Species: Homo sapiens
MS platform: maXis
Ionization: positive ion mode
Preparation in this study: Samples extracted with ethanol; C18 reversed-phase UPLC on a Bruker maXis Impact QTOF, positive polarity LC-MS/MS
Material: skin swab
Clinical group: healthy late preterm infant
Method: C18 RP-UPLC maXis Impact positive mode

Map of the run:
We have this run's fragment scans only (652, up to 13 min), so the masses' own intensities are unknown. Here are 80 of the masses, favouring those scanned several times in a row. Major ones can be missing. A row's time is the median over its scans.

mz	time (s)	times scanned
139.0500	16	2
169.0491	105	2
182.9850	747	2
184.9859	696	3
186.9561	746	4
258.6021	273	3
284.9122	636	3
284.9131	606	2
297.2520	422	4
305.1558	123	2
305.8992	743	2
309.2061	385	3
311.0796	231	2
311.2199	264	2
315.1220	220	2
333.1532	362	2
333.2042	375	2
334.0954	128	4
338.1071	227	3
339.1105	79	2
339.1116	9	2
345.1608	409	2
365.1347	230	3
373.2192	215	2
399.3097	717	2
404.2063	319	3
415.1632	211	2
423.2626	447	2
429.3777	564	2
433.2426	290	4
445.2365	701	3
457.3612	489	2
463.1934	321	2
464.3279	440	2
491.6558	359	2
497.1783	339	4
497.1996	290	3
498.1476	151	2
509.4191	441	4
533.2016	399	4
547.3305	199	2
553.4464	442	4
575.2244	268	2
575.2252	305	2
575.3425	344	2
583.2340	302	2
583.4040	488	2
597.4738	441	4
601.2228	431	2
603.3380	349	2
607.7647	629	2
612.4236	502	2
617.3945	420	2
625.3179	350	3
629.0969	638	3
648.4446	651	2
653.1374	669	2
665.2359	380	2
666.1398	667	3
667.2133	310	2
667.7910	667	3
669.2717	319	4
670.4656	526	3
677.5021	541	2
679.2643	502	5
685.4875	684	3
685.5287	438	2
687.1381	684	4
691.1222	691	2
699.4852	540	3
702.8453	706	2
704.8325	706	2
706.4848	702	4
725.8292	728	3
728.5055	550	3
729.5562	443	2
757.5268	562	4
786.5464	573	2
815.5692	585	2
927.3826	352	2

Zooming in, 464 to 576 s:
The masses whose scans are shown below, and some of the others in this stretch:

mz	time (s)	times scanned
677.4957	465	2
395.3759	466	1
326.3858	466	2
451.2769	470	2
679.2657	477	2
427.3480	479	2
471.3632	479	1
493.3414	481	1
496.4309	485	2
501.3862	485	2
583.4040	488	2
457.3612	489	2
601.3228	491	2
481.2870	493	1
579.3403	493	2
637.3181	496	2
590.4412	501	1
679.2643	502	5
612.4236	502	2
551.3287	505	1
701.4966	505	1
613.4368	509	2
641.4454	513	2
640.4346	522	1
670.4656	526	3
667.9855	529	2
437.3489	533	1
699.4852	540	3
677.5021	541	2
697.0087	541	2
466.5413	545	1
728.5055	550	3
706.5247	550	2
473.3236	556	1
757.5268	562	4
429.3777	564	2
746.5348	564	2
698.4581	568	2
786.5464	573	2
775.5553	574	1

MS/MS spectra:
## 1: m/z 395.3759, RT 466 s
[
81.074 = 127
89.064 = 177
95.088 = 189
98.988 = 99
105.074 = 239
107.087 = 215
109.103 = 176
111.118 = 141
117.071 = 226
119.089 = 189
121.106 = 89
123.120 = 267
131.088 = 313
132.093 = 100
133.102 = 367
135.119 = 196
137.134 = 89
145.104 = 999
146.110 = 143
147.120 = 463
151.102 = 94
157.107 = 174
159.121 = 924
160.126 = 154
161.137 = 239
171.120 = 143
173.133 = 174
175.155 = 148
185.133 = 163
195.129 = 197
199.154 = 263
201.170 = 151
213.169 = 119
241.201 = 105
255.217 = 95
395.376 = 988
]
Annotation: Fragments with one fitting formula: 137.134 C10H17+, 107.087 C8H11+.

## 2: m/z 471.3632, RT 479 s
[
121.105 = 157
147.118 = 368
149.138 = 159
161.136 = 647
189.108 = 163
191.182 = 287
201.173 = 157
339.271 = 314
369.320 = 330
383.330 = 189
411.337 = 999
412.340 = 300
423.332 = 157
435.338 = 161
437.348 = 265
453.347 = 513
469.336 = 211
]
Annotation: Tentative composition C29H47N2O3+. This scan alone may not settle the call.

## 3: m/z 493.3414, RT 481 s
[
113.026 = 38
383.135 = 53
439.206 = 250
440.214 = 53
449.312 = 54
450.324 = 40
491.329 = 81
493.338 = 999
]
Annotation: Tentative composition C29H46N2NaO3+. Another ion of the same compound would help confirm this.

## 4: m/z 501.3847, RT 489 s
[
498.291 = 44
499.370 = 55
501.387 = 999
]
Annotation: Tentative composition C32H51O4+. What was isolated is the M+2 isotope of that ion.

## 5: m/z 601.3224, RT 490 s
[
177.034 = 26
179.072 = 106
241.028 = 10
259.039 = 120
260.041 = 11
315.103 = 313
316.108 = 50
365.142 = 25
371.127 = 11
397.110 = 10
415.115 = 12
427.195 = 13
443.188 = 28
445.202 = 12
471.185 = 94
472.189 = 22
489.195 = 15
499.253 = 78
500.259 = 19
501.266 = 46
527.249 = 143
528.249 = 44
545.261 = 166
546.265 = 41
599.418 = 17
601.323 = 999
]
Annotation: Losses from the precursor: C4H8 to 545.261. Formula candidates: C30H49O12+, score 0.16.

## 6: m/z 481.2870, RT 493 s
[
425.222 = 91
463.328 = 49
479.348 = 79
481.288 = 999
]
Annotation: Tentative composition C32H37N2O2+. This scan alone may not settle the call.

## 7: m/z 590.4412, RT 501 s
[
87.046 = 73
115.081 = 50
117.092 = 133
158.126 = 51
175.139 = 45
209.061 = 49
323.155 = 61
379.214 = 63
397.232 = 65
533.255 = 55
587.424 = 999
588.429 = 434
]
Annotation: Fragments with one fitting formula: 158.126 C7H16N3O+, 117.092 C6H13O2+.

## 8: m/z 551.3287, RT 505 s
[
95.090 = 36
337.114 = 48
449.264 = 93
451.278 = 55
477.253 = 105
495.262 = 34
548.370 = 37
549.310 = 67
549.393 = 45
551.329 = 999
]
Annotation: Likely formula C33H43FN2O4 ([M+H]+, ion C33H44FN2O4+). This scan alone may not settle the call.
Peak formulas, by exact mass: 337.114 C19H17N2O4+; 449.264 C29H37O4+; 477.253 C29H34FN2O3+ loss of C4H10O; 495.262 C29H36FN2O4+ loss of C4H8; 551.329 C33H44FN2O4+ precursor
Chance of each structure for C33H43FN2O4 [M+H]+: 27% Cc1nc2c(cc(C3CCC(C)(C)CC3)n2C)c(-c2cc(F)c3c(c2C)CCCO3)c1C(OC(C)(C)C)C(=O)O; 73% none of these

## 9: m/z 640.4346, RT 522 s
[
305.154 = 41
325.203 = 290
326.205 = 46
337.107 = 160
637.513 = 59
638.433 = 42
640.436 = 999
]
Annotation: Formula candidates: C35H63NO7P+, score 0.11.

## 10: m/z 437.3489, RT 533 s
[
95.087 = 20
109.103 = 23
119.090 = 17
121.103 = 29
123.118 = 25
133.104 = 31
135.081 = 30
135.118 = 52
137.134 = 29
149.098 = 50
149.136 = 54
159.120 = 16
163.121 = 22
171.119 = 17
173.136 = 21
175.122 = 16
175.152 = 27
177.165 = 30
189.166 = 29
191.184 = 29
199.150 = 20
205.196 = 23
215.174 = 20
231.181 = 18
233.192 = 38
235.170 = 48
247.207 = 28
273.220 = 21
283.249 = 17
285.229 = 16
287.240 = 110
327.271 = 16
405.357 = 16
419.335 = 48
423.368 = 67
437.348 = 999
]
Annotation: Losses from the precursor: H2O to 419.335. Fragments with one fitting formula: 135.118 C10H15+, 123.118 C9H15+, 109.103 C8H13+.

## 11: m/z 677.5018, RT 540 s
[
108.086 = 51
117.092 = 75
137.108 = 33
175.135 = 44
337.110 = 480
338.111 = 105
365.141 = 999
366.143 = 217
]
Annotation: Tentative composition C37H70N2NaO7+. This scan alone may not settle the call.

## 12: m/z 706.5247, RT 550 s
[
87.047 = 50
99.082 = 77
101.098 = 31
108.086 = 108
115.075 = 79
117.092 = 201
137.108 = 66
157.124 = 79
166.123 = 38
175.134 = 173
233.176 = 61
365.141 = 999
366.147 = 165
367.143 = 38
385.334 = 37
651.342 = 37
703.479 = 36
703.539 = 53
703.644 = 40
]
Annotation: Fragments with one fitting formula: 137.108 C8H13N2+, 117.092 C6H13O2+.

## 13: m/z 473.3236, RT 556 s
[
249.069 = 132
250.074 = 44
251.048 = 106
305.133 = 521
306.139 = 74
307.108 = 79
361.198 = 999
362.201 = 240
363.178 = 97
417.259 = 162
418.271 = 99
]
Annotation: Tentative composition C29H46O3P+. This scan alone may not settle the call.

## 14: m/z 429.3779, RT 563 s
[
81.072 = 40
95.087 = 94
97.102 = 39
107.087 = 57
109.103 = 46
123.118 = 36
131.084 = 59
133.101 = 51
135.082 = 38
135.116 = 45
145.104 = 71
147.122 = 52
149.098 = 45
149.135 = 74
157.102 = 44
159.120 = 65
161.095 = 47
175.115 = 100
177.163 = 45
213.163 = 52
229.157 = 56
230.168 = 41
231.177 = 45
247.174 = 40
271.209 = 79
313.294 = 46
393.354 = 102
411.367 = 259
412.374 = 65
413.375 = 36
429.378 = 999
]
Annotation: Losses from the precursor: H2O to 411.367, 2 H2O to 393.354. Fragments with one fitting formula: 123.118 C9H15+, 107.087 C8H11+, 97.102 C7H13+.

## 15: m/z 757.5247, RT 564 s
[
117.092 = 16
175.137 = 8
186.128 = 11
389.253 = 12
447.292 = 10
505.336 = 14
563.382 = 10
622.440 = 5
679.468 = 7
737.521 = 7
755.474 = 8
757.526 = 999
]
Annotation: Tentative composition C42H75N2NaO6P+. Another ion of the same compound would help confirm this.
Peak formulas, by exact mass: 117.092 C6H13O2+; 186.128 C13H16N+; 757.526 C42H75N2NaO6P+ precursor

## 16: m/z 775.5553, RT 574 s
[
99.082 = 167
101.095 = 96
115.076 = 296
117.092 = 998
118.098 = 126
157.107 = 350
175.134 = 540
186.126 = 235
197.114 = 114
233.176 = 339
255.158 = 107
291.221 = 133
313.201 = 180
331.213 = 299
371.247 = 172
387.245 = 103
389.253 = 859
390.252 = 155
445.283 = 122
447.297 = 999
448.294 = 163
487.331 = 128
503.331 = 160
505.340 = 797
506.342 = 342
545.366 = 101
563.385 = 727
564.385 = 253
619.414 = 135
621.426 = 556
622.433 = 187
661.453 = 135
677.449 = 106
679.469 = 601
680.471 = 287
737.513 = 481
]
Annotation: Fragments with one fitting formula: 117.092 C6H13O2+, 99.082 C6H11O+.

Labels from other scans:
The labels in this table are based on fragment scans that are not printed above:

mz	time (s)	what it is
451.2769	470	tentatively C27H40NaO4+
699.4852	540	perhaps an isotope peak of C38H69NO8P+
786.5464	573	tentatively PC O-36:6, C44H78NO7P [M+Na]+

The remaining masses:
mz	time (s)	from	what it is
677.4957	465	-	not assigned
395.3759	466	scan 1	not assigned
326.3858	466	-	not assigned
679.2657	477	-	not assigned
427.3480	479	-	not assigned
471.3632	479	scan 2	tentatively C29H47N2O3+
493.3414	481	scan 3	tentatively C29H46N2NaO3+
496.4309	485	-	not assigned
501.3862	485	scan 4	perhaps an isotope peak of C32H51O4+
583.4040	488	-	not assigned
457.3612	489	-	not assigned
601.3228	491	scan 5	not assigned
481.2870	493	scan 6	tentatively C32H37N2O2+
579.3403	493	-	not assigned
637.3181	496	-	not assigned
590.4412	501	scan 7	not assigned
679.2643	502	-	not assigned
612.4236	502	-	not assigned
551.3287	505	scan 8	probably C33H43FN2O4 [M+H]+
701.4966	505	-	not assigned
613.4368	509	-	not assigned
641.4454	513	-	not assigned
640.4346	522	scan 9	not assigned
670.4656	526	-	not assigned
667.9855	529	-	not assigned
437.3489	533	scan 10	not assigned
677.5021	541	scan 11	tentatively C37H70N2NaO7+
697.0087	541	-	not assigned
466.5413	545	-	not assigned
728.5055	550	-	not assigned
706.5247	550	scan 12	not assigned
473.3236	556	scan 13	tentatively C29H46O3P+
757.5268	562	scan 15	tentatively C42H75N2NaO6P+
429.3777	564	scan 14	not assigned
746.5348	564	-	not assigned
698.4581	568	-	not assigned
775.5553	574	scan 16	not assigned